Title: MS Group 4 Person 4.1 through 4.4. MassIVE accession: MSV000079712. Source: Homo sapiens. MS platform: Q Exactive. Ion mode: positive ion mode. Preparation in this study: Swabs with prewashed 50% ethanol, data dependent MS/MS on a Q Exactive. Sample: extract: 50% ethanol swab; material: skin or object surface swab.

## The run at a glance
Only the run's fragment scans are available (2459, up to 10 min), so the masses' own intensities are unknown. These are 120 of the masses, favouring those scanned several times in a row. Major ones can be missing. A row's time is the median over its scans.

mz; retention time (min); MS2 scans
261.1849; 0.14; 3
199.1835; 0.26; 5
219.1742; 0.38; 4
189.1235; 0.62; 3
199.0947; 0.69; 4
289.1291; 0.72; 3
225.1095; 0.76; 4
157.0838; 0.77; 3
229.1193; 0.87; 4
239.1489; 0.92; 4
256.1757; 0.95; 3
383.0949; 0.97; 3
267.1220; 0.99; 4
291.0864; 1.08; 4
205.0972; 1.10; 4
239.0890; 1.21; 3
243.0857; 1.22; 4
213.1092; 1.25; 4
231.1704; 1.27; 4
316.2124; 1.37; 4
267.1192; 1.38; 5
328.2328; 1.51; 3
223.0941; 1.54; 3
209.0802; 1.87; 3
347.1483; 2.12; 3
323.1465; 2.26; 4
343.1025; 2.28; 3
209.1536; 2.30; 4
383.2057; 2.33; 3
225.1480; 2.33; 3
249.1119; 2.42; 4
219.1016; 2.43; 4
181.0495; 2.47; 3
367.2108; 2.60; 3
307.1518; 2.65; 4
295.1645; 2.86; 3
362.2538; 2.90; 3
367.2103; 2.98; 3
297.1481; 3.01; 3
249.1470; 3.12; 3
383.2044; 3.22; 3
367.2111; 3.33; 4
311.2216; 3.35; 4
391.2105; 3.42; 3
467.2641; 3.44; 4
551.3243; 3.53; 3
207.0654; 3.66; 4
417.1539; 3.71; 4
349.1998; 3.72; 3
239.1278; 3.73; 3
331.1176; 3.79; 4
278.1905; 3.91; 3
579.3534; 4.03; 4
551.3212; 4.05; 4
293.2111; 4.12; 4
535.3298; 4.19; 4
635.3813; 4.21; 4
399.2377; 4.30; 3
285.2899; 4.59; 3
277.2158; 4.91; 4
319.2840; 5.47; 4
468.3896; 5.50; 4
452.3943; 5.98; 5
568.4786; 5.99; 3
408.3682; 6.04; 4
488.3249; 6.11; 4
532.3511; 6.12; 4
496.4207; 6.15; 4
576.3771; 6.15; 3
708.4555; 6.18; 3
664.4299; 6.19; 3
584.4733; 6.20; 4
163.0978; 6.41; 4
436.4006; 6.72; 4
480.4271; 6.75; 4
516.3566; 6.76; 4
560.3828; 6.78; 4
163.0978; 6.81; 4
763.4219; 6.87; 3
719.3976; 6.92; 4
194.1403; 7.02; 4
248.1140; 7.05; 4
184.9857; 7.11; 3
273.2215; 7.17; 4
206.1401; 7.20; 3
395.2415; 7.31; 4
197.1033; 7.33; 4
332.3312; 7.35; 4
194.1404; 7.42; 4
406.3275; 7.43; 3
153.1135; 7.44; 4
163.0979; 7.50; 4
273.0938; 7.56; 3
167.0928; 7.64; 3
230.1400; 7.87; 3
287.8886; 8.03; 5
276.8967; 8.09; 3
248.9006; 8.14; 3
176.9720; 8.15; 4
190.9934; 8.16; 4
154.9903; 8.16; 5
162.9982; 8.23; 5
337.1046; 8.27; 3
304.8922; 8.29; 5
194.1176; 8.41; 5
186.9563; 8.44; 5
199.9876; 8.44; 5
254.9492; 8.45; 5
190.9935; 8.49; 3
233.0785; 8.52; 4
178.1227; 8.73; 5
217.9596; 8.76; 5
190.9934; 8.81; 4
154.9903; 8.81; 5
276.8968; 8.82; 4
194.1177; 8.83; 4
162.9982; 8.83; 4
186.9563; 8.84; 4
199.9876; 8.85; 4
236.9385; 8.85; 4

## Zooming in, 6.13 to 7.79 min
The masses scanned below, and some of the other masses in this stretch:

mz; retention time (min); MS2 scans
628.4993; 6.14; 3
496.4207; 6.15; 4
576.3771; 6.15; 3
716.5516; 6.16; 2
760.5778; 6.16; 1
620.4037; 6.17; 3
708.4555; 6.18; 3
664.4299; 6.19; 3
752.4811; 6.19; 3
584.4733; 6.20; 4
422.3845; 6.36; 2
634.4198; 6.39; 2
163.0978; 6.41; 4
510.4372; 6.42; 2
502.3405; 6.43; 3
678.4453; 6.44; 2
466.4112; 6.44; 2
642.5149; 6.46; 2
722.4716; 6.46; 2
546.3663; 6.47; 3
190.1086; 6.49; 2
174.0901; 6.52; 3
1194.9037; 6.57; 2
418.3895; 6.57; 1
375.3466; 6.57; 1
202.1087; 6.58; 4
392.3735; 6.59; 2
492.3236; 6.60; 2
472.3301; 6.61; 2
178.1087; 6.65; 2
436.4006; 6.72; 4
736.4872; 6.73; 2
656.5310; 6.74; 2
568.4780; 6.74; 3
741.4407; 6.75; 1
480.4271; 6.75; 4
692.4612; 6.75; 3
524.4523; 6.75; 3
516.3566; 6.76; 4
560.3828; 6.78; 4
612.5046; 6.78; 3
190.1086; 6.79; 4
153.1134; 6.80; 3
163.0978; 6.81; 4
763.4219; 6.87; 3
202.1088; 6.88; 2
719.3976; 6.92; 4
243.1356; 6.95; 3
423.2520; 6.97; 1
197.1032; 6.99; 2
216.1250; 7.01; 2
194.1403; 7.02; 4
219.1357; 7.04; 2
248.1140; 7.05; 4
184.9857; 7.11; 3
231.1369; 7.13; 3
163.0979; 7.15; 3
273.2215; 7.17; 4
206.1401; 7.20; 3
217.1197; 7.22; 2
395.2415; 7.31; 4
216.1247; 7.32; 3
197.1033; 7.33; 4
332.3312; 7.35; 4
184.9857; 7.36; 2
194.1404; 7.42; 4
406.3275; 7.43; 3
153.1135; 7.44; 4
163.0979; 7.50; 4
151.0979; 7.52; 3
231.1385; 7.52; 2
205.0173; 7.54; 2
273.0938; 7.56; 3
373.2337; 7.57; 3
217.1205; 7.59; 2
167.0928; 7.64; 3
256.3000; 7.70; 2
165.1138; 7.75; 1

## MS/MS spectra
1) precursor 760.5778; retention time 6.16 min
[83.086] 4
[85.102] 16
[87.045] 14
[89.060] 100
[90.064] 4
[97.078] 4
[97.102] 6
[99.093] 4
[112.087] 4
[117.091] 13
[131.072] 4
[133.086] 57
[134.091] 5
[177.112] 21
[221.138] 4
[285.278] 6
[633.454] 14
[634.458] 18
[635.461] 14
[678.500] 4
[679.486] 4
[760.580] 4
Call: Tentatively CCCCCCCCCCCCCCOCCOCCOCCOCCOCCOCCOCCOCCOCCOCCOCCOCCO or a related isomer (C38H78O13, [M+NH4]+). Estimated probability 0.51. Class: Organooxygen compounds.
Annotated peaks:
760.580 = precursor
285.278 = C18H37O2+
221.138 = C10H21O5+
177.112 = C8H17O4+
133.086 = C6H13O3+
117.091 = C6H13O2+
97.102 = C7H13+
89.060 = C4H9O2+
87.045 = C4H7O2+
85.102 = C6H13+
Structure candidates for C38H78O13 [M+NH4]+, most likely first:
CCCCCCCCCCCCCCOCCOCCOCCOCCOCCOCCOCCOCCOCCOCCOCCOCCO (0.26)
other (0.74)

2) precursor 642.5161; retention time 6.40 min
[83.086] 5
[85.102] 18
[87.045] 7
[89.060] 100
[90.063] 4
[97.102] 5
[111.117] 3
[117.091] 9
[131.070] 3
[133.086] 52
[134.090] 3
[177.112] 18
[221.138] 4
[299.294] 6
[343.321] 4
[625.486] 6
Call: Composition C33H72NO10+; not identified further. Estimated probability 0.99. Class: Organooxygen compounds.
Annotated peaks:
299.294 = C19H39O2+
177.112 = C8H17O4+
133.086 = C6H13O3+
117.091 = C6H13O2+
97.102 = C7H13+
89.060 = C4H9O2+
87.045 = C4H7O2+
85.102 = C6H13+
83.086 = C6H11+

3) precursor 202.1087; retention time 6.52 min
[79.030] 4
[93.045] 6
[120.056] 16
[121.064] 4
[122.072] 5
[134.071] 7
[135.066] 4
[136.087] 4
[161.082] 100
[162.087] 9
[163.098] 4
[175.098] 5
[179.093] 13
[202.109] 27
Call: Composition C10H12N5+; not identified further. Estimated probability 0.99.
Annotated peaks:
202.109 = precursor
175.098 = C9H11N4+
161.082 = C8H9N4+
135.066 = C6H7N4+
134.071 = C7H8N3+
122.072 = C6H8N3+
120.056 = C6H6N3+
93.045 = C5H5N2+
79.030 = C4H3N2+

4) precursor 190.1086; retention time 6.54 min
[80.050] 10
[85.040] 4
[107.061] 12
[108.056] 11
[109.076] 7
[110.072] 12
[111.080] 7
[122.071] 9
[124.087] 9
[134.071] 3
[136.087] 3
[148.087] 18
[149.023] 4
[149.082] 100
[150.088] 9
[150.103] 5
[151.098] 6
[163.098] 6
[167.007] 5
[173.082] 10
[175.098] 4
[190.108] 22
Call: Composition C9H12N5+; not identified further. Estimated probability 0.97.
Annotated peaks:
190.108 = precursor
173.082 = C9H9N4+
163.098 = C8H11N4+
151.098 = C7H11N4+
150.103 = C8H12N3+
149.082 = C7H9N4+
148.087 = C8H10N3+
124.087 = C6H10N3+
122.071 = C6H8N3+
110.072 = C5H8N3+
109.076 = C6H9N2+
108.056 = C5H6N3+
107.061 = C6H7N2+
80.050 = C5H6N+

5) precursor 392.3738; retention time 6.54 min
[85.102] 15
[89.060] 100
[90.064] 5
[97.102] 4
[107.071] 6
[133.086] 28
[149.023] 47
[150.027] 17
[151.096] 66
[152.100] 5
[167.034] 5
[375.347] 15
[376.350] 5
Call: C22H50NO4+; most likely C22H46O4 as [M+NH4]+. No structure assigned. Estimated probability 0.91.
Annotated peaks:
375.347 = C22H47O4+
151.096 = C6H15O4+
107.071 = C4H11O3+
85.102 = C6H13+
Structure candidates for C22H46O4 [M+NH4]+, most likely first:
2-[2-(2-hexadecoxyethoxy)ethoxy]ethanol, CCCCCCCCCCCCCCCCOCCOCCOCCO (0.52)
2-[2-[2-(2-hexyldecoxy)ethoxy]ethoxy]ethanol, CCCCCCCCC(CCCCCC)COCCOCCOCCO (0.04)
CC(C)CCCCCCCCCCCCCOCCOCCOCCO (in silico) (0.03)
other (0.41)

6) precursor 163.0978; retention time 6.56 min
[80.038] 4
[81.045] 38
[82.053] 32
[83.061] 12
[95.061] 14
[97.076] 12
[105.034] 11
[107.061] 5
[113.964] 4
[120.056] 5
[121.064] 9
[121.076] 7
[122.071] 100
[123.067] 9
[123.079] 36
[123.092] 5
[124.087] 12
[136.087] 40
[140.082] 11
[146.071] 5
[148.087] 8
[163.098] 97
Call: Composition C8H11N4+; not identified further. Estimated probability 1.00.
Annotated peaks:
163.098 = precursor
146.071 = C8H8N3+
136.087 = C7H10N3+
124.087 = C6H10N3+
123.092 = C7H11N2+
123.079 = C6H9N3+•
123.067 = C5H7N4+
122.071 = C6H8N3+
121.076 = C7H9N2+
120.056 = C6H6N3+
107.061 = C6H7N2+
97.076 = C5H9N2+
95.061 = C5H7N2+
83.061 = C4H7N2+
81.045 = C4H5N2+

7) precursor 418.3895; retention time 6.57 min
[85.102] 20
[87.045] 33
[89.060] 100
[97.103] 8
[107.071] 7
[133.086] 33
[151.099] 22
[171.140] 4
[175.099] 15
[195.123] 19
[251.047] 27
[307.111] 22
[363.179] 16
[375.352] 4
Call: Composition C24H52NO4+; not identified further. This ion alone may not settle the call. Estimated probability 0.96.
Annotated peaks:
107.071 = C4H11O3+
87.045 = C4H7O2+
85.102 = C6H13+

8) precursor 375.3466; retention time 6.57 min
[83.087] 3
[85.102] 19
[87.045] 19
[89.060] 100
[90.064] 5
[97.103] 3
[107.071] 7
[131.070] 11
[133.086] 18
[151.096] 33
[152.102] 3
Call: Comes out with scan 5, and the two masses fit one molecule, C22H46O4, as [M+NH4]+ there and [M+H]+ here. That would make the ion C22H47O4+.
Annotated peaks:
151.096 = C6H15O4+
131.070 = C6H11O3+
107.071 = C4H11O3+
87.045 = C4H7O2+
85.102 = C6H13+

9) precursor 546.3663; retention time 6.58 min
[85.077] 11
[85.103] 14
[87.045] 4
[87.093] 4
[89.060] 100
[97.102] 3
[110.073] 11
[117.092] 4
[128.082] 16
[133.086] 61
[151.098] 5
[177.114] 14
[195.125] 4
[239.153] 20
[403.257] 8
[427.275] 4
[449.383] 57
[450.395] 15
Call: Composition C25H56NO9S+; not identified further. Estimated probability 0.93. Class: Organic sulfuric acids and derivatives.
Annotated peaks:
449.383 = C25H53O6+
239.153 = C13H21NO3+•
177.114 = C11H15NO+•
133.086 = C6H13O3+
89.060 = C4H9O2+

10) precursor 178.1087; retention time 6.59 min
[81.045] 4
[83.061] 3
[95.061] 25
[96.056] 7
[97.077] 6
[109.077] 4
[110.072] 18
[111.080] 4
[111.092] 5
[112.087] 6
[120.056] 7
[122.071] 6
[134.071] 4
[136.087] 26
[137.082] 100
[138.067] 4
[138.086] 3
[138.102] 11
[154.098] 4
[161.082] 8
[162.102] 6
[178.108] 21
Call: Composition C8H12N5+; not identified further. Estimated probability 1.00.
Annotated peaks:
178.108 = precursor
161.082 = C8H9N4+
138.102 = C7H12N3+
137.082 = C6H9N4+
136.087 = C7H10N3+
134.071 = C7H8N3+
122.071 = C6H8N3+
120.056 = C6H6N3+
112.087 = C5H10N3+
111.092 = C6H11N2+
110.072 = C5H8N3+
109.077 = C6H9N2+
97.077 = C5H9N2+
96.056 = C4H6N3+
95.061 = C5H7N2+

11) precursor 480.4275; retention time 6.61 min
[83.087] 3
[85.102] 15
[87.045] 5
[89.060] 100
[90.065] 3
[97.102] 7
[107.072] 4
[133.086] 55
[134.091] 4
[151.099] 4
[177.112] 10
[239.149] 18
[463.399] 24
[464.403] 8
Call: C26H58NO6+; most likely C26H54O6 as [M+NH4]+. No structure assigned. Estimated probability 0.96. Class: Organooxygen compounds.
Annotated peaks:
463.399 = C26H55O6+
239.149 = C10H23O6+
97.102 = C7H13+
85.102 = C6H13+
Structure candidates for C26H54O6 [M+NH4]+, most likely first:
2-[2-[2-[2-(2-hexadecoxyethoxy)ethoxy]ethoxy]ethoxy]ethanol, CCCCCCCCCCCCCCCCOCCOCCOCCOCCOCCO (0.48)
other (0.52)

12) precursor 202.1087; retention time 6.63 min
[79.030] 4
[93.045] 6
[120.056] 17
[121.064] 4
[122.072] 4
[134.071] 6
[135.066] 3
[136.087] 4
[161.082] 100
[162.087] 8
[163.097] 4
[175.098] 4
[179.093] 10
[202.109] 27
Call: Composition C10H12N5+; not identified further. Estimated probability 0.99.
Annotated peaks:
202.109 = precursor
175.098 = C9H11N4+
163.097 = C8H11N4+
161.082 = C8H9N4+
136.087 = C7H10N3+
134.071 = C7H8N3+
122.072 = C6H8N3+
120.056 = C6H6N3+
93.045 = C5H5N2+

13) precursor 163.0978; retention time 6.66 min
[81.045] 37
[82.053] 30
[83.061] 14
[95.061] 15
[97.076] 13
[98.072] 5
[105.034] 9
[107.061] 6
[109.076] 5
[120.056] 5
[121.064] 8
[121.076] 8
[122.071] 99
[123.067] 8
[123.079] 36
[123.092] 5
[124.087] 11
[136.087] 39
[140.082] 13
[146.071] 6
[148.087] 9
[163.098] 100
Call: Composition C8H11N4+; not identified further. Estimated probability 1.00.
Annotated peaks:
163.098 = precursor
146.071 = C8H8N3+
136.087 = C7H10N3+
124.087 = C6H10N3+
123.092 = C7H11N2+
123.079 = C6H9N3+•
123.067 = C5H7N4+
122.071 = C6H8N3+
121.076 = C7H9N2+
120.056 = C6H6N3+
109.076 = C6H9N2+
107.061 = C6H7N2+
98.072 = C4H8N3+
97.076 = C5H9N2+
95.061 = C5H7N2+
83.061 = C4H7N2+
81.045 = C4H5N2+

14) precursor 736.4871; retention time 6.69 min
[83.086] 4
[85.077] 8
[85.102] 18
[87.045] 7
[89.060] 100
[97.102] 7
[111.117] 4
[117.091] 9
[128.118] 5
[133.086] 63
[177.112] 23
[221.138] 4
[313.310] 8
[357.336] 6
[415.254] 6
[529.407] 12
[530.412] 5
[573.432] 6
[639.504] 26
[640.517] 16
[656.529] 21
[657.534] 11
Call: Tentatively CCCCCCCCCCCCCCCCOCCOCCOCCOCCOCCOCCOCCOCCOCCOS(=O)(=O)O or a related isomer (C34H70O13S, [M+NH4]+). Estimated probability 0.56.
Annotated peaks:
639.504 = C34H71O10+
415.254 = C18H39O10+
357.336 = C22H45O3+
313.310 = C20H41O2+
221.138 = C10H21O5+
177.112 = C8H17O4+
133.086 = C6H13O3+
117.091 = C6H13O2+
97.102 = C7H13+
89.060 = C4H9O2+
87.045 = C4H7O2+
85.102 = C6H13+
83.086 = C6H11+

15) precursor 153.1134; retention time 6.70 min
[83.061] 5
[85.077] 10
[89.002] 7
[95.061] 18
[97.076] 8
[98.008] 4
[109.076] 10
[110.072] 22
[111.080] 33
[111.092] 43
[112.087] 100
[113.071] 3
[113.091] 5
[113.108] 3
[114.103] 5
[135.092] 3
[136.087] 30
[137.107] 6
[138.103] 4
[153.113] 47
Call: Composition C7H13N4+; not identified further. Estimated probability 1.00.
Annotated peaks:
153.113 = precursor
136.087 = C7H10N3+
114.103 = C5H12N3+
112.087 = C5H10N3+
111.092 = C6H11N2+
110.072 = C5H8N3+
109.076 = C6H9N2+
97.076 = C5H9N2+
95.061 = C5H7N2+
85.077 = C4H9N2+
83.061 = C4H7N2+

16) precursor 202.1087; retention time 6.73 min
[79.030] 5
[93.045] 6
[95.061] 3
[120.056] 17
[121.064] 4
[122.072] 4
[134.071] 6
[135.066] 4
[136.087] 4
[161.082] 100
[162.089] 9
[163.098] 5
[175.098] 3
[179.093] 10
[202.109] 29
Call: Composition C10H12N5+; not identified further. Estimated probability 0.99.
Annotated peaks:
202.109 = precursor
163.098 = C8H11N4+
161.082 = C8H9N4+
136.087 = C7H10N3+
134.071 = C7H8N3+
122.072 = C6H8N3+
120.056 = C6H6N3+
93.045 = C5H5N2+
79.030 = C4H3N2+

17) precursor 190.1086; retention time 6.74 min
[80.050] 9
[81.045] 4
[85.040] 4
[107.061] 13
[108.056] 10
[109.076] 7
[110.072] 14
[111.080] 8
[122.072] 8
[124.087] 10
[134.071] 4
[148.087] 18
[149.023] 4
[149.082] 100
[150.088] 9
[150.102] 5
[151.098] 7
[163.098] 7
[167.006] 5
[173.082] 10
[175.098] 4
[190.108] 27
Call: Composition C9H12N5+; not identified further. Estimated probability 0.97.
Annotated peaks:
190.108 = precursor
173.082 = C9H9N4+
163.098 = C8H11N4+
151.098 = C7H11N4+
150.102 = C8H12N3+
149.082 = C7H9N4+
148.087 = C8H10N3+
134.071 = C7H8N3+
124.087 = C6H10N3+
122.072 = C6H8N3+
110.072 = C5H8N3+
109.076 = C6H9N2+
108.056 = C5H6N3+
107.061 = C6H7N2+
80.050 = C5H6N+

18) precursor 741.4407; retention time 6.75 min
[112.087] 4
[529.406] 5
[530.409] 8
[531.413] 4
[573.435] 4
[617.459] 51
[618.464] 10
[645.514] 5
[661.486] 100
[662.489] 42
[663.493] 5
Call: Comes out with scan 14, and the two masses fit one molecule, C34H70O13S, as [M+NH4]+ there and [M+Na]+ here. That would make the ion C34H70NaO13S+.
Annotated peaks:
661.486 = C34H70NaO10+
617.459 = C32H66NaO9+

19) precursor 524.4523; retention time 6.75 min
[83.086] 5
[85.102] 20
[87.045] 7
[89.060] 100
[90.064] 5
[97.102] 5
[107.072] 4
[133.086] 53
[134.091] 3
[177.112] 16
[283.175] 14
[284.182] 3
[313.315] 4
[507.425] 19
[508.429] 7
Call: C28H62NO7+; most likely C28H58O7 as [M+NH4]+. No structure assigned. Estimated probability 1.00. Class: Organooxygen compounds.
Annotated peaks:
507.425 = C28H59O7+
283.175 = C12H27O7+
97.102 = C7H13+
87.045 = C4H7O2+
85.102 = C6H13+
83.086 = C6H11+
Structure candidates for C28H58O7 [M+NH4]+, most likely first:
CCCCCCCCCCCCCCCCOCCOCCOCCOCCOCCOCCO (0.52)
other (0.48)

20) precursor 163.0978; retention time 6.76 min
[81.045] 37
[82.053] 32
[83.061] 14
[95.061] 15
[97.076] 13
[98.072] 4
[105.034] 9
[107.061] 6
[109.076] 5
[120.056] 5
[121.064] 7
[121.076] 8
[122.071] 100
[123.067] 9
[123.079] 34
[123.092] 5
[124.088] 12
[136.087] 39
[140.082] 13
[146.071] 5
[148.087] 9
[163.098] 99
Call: Composition C8H11N4+; not identified further. Estimated probability 1.00.
Annotated peaks:
163.098 = precursor
146.071 = C8H8N3+
136.087 = C7H10N3+
124.088 = C6H10N3+
123.092 = C7H11N2+
123.079 = C6H9N3+•
123.067 = C5H7N4+
122.071 = C6H8N3+
121.076 = C7H9N2+
120.056 = C6H6N3+
109.076 = C6H9N2+
107.061 = C6H7N2+
98.072 = C4H8N3+
97.076 = C5H9N2+
95.061 = C5H7N2+
83.061 = C4H7N2+
81.045 = C4H5N2+

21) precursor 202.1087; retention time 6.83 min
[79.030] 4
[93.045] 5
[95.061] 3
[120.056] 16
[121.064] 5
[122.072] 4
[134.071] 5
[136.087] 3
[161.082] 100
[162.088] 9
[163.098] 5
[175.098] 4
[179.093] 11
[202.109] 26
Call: Composition C10H12N5+; not identified further. Estimated probability 0.99.
Annotated peaks:
202.109 = precursor
175.098 = C9H11N4+
163.098 = C8H11N4+
161.082 = C8H9N4+
134.071 = C7H8N3+
120.056 = C6H6N3+
93.045 = C5H5N2+

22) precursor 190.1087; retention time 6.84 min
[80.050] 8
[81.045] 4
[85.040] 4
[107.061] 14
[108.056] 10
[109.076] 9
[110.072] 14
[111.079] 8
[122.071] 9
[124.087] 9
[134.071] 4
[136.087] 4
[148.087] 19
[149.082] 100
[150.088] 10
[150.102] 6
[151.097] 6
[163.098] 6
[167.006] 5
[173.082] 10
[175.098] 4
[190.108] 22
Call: Composition C9H12N5+; not identified further. Estimated probability 0.97.
Annotated peaks:
190.108 = precursor
173.082 = C9H9N4+
163.098 = C8H11N4+
151.097 = C7H11N4+
150.102 = C8H12N3+
149.082 = C7H9N4+
148.087 = C8H10N3+
124.087 = C6H10N3+
122.071 = C6H8N3+
110.072 = C5H8N3+
109.076 = C6H9N2+
108.056 = C5H6N3+
107.061 = C6H7N2+
81.045 = C4H5N2+
80.050 = C5H6N+

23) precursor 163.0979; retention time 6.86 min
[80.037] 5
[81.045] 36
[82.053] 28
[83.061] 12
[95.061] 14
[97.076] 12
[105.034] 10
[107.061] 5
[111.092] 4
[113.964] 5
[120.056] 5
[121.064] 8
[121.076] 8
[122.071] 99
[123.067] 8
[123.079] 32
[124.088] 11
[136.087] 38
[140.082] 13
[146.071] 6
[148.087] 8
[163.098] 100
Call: Composition C8H11N4+; not identified further. Estimated probability 1.00.
Annotated peaks:
163.098 = precursor
146.071 = C8H8N3+
136.087 = C7H10N3+
124.088 = C6H10N3+
123.079 = C6H9N3+•
123.067 = C5H7N4+
122.071 = C6H8N3+
121.076 = C7H9N2+
120.056 = C6H6N3+
107.061 = C6H7N2+
97.076 = C5H9N2+
95.061 = C5H7N2+
83.061 = C4H7N2+
81.045 = C4H5N2+

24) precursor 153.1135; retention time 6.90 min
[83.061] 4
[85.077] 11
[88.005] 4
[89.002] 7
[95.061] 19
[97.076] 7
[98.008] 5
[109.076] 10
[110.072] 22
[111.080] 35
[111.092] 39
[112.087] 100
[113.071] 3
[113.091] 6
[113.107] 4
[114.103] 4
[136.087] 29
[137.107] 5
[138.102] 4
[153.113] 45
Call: Composition C7H13N4+; not identified further. Estimated probability 1.00.
Annotated peaks:
153.113 = precursor
136.087 = C7H10N3+
114.103 = C5H12N3+
112.087 = C5H10N3+
111.092 = C6H11N2+
110.072 = C5H8N3+
109.076 = C6H9N2+
97.076 = C5H9N2+
95.061 = C5H7N2+
85.077 = C4H9N2+
83.061 = C4H7N2+

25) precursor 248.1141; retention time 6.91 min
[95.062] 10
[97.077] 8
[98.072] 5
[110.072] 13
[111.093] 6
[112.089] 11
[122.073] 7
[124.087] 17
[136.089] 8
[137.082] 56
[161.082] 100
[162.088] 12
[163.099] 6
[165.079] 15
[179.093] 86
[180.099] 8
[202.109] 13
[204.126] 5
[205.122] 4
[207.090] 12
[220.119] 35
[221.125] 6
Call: Ion C11H14N5O2+; neutral C11H13N5O2, RDBE 8; structure open.
Annotated peaks:
220.119 = C10H14N5O+
202.109 = C10H12N5+
179.093 = C8H11N4O+
165.079 = C9H11NO2+•
161.082 = C8H9N4+
137.082 = C6H9N4+
124.087 = C6H10N3+
111.093 = C6H11N2+
110.072 = C5H8N3+
98.072 = C4H8N3+

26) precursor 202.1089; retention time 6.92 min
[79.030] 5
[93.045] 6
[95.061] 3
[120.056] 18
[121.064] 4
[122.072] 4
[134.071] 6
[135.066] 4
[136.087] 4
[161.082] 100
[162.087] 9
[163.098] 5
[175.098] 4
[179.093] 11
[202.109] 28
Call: Composition C10H12N5+; not identified further. Estimated probability 0.99.
Annotated peaks:
202.109 = precursor
163.098 = C8H11N4+
161.082 = C8H9N4+
134.071 = C7H8N3+
122.072 = C6H8N3+
120.056 = C6H6N3+
93.045 = C5H5N2+
79.030 = C4H3N2+

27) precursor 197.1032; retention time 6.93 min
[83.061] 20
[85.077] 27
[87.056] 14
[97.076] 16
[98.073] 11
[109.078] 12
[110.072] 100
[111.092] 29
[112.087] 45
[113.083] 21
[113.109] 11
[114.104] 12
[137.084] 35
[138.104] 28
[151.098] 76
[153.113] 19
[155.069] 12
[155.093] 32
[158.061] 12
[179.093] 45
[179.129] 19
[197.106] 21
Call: C8H13N4O2+; most likely C8H12N4O2 as [M+H]+. No structure assigned. Estimated probability 0.85.
Annotated peaks:
179.093 = C8H11N4O+
155.093 = C6H11N4O+
155.069 = C6H9N3O2+•
153.113 = C7H13N4+
151.098 = C7H11N4+
113.083 = C4H9N4+
112.087 = C5H10N3+
111.092 = C6H11N2+
110.072 = C5H8N3+
97.076 = C5H9N2+
87.056 = C3H7N2O+
85.077 = C4H9N2+
83.061 = C4H7N2+
Structure candidates for C8H12N4O2 [M+H]+, most likely first:
2-acetamido-3-(1H-imidazol-5-yl)propanamide, CC(=O)NC(Cc1cnc[nH]1)C(N)=O (0.09)
N-acetyl-2-amino-3-(1H-imidazol-5-yl)propanamide, CC(=O)NC(=O)C(N)Cc1cnc[nH]1 (0.06)
CC(=N)NC(Cc1cnc[nH]1)C(=O)O (in silico) (0.03)
other (0.82)

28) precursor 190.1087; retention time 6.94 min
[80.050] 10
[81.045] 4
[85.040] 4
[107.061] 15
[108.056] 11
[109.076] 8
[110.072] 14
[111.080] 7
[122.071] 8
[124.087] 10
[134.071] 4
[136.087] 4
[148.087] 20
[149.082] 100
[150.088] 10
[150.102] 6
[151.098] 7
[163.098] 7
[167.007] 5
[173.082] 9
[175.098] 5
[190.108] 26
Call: Composition C9H12N5+; not identified further. Estimated probability 0.97.
Annotated peaks:
190.108 = precursor
173.082 = C9H9N4+
163.098 = C8H11N4+
151.098 = C7H11N4+
150.102 = C8H12N3+
149.082 = C7H9N4+
148.087 = C8H10N3+
134.071 = C7H8N3+
124.087 = C6H10N3+
122.071 = C6H8N3+
110.072 = C5H8N3+
109.076 = C6H9N2+
108.056 = C5H6N3+
107.061 = C6H7N2+
81.045 = C4H5N2+
80.050 = C5H6N+

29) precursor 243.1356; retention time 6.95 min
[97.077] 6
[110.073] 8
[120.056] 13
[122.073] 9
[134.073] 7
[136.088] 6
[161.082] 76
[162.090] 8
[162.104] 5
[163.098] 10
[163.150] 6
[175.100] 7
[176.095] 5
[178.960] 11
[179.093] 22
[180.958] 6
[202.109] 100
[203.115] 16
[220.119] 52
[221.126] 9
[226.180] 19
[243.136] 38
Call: Composition C12H15N6+; not identified further. This ion alone may not settle the call. Estimated probability 0.97.
Annotated peaks:
243.136 = precursor
202.109 = C10H12N5+
163.098 = C8H11N4+
161.082 = C8H9N4+
120.056 = C6H6N3+

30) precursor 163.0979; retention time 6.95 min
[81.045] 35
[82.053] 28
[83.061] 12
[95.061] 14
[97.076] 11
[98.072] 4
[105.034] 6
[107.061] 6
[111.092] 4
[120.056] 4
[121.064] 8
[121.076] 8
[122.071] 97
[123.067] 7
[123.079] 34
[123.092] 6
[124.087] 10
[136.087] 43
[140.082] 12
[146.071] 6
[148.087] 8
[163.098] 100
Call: Composition C8H11N4+; not identified further. Estimated probability 1.00.
Annotated peaks:
163.098 = precursor
146.071 = C8H8N3+
136.087 = C7H10N3+
124.087 = C6H10N3+
123.092 = C7H11N2+
123.079 = C6H9N3+•
123.067 = C5H7N4+
122.071 = C6H8N3+
121.076 = C7H9N2+
120.056 = C6H6N3+
107.061 = C6H7N2+
98.072 = C4H8N3+
97.076 = C5H9N2+
95.061 = C5H7N2+
83.061 = C4H7N2+
81.045 = C4H5N2+

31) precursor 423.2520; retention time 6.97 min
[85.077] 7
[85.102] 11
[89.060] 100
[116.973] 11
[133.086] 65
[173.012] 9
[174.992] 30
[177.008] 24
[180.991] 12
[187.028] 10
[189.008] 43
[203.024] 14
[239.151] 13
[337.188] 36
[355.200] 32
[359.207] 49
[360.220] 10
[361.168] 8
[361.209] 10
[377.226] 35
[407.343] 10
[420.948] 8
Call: By mass alone: 133.086 C6H13O3+, 89.060 C4H9O2+.

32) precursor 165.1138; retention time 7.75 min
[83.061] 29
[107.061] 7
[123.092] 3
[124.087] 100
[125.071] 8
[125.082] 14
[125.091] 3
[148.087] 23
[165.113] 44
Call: Composition C8H13N4+; not identified further. Estimated probability 1.00.
Annotated peaks:
165.113 = precursor
148.087 = C8H10N3+
125.082 = C5H9N4+
124.087 = C6H10N3+
107.061 = C6H7N2+
83.061 = C4H7N2+

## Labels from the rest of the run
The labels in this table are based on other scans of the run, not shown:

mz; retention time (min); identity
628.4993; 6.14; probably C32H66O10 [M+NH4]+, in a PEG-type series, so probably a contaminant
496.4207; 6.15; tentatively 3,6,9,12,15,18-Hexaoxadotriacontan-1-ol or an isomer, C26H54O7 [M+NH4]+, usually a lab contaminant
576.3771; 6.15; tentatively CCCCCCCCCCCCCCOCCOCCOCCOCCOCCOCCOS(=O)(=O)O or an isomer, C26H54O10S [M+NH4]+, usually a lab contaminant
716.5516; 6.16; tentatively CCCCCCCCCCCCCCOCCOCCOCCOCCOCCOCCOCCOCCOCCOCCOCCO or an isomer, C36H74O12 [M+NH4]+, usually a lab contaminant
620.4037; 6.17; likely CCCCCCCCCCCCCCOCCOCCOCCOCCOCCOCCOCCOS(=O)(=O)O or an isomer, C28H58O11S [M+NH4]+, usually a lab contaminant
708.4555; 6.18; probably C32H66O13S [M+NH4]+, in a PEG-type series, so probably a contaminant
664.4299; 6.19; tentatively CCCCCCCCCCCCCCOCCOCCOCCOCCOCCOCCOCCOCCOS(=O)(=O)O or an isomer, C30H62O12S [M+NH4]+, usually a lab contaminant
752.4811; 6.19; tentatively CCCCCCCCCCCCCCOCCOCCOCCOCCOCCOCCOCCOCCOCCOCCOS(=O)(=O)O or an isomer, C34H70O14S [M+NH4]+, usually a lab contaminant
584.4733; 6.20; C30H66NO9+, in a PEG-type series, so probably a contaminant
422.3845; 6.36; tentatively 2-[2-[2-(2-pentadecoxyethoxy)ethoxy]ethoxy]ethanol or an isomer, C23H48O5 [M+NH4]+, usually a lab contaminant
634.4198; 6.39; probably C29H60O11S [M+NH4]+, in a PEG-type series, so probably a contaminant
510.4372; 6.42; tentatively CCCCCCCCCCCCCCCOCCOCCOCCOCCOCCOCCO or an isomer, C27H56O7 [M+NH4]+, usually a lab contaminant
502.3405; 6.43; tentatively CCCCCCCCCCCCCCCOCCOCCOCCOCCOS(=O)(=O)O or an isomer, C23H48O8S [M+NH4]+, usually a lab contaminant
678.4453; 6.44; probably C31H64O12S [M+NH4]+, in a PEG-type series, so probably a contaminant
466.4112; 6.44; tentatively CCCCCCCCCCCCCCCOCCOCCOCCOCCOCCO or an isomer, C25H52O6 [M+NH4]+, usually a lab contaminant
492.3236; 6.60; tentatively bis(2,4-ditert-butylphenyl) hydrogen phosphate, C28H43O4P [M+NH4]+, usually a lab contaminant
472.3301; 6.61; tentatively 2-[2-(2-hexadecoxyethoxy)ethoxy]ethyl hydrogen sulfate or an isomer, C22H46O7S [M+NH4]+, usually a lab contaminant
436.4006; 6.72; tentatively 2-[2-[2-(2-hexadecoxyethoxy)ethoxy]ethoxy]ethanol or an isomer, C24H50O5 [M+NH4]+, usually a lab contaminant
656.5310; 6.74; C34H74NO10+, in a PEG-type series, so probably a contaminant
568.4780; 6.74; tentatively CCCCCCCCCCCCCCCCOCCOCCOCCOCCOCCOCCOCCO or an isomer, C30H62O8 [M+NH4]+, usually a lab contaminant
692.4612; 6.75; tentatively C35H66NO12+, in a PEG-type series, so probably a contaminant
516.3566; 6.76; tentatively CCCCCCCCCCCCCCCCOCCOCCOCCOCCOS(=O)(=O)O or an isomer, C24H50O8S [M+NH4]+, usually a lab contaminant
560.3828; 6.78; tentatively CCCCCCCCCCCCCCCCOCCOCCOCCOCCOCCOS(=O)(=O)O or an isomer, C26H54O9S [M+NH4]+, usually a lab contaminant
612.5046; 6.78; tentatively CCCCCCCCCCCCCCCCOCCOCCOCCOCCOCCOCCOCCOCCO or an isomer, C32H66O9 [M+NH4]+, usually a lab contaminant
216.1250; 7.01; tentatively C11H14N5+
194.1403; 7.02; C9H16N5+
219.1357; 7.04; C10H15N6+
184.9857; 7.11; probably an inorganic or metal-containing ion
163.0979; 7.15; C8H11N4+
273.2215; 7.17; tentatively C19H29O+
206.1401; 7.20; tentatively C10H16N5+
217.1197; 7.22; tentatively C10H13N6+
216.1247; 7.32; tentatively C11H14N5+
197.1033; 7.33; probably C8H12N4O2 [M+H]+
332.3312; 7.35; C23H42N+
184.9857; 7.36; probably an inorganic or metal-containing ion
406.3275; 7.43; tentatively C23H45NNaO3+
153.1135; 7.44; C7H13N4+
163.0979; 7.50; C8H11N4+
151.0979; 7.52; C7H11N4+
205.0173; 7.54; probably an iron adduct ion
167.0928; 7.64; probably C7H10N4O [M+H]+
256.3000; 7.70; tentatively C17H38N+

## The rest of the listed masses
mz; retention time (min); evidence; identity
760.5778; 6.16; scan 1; tentatively CCCCCCCCCCCCCCOCCOCCOCCOCCOCCOCCOCCOCCOCCOCCOCCOCCO or an isomer, C38H78O13 [M+NH4]+, usually a lab contaminant
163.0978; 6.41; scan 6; C8H11N4+
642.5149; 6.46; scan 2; C33H72NO10+, in a PEG-type series, so probably a contaminant
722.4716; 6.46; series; likely a PEG-type polymer or detergent, one of a series with steps of C2H4O
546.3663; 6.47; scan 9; C25H56NO9S+
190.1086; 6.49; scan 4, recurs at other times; C9H12N5+ (perhaps background, or a peak's tail)
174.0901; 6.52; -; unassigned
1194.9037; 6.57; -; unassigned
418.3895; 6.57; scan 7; probably C24H52NO4+
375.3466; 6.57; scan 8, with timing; probably [M+H]+ of the molecule that gives 392.3735 (C22H46O4), in a PEG-type series, so probably a contaminant
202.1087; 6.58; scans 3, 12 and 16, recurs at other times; C10H12N5+ (perhaps background, or a peak's tail)
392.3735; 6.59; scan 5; probably C22H46O4 [M+NH4]+, in a PEG-type series, so probably a contaminant
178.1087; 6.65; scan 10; C8H12N5+
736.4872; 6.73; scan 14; tentatively CCCCCCCCCCCCCCCCOCCOCCOCCOCCOCCOCCOCCOCCOCCOS(=O)(=O)O or an isomer, C34H70O13S [M+NH4]+, usually a lab contaminant
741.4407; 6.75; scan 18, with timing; probably [M+Na]+ of the molecule that gives 736.4872 (C34H70O13S), usually a lab contaminant
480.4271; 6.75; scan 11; probably C26H54O6 [M+NH4]+, in a PEG-type series, so probably a contaminant
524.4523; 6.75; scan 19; probably C28H58O7 [M+NH4]+, in a PEG-type series, so probably a contaminant
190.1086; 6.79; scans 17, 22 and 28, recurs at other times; C9H12N5+ (perhaps background, or a peak's tail)
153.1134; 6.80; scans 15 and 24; C7H13N4+
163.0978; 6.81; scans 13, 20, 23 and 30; C8H11N4+
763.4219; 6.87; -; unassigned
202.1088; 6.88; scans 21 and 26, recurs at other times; C10H12N5+ (perhaps background, or a peak's tail)
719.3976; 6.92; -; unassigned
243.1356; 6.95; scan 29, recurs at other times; probably C12H15N6+ (perhaps background, or a peak's tail)
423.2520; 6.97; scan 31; unassigned
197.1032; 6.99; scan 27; probably C8H12N4O2 [M+H]+
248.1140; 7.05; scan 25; C11H14N5O2+
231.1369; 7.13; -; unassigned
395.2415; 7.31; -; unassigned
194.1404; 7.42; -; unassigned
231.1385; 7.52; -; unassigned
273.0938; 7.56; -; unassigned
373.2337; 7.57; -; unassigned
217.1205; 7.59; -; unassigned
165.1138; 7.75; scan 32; C8H13N4+

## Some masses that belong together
- At 6.59 min, 2 masses probably come from one molecule, C22H46O4, in a PEG-type series, so probably a contaminant: 392.3735 [M+NH4]+ and 375.3466 [M+H]+.
- At 6.73 min, 2 masses probably come from one molecule, tentatively CCCCCCCCCCCCCCCCOCCOCCOCCOCCOCCOCCOCCOCCOCCOS(=O)(=O)O or an isomer (C34H70O13S), usually a lab contaminant: 736.4872 [M+NH4]+ and 741.4407 [M+Na]+.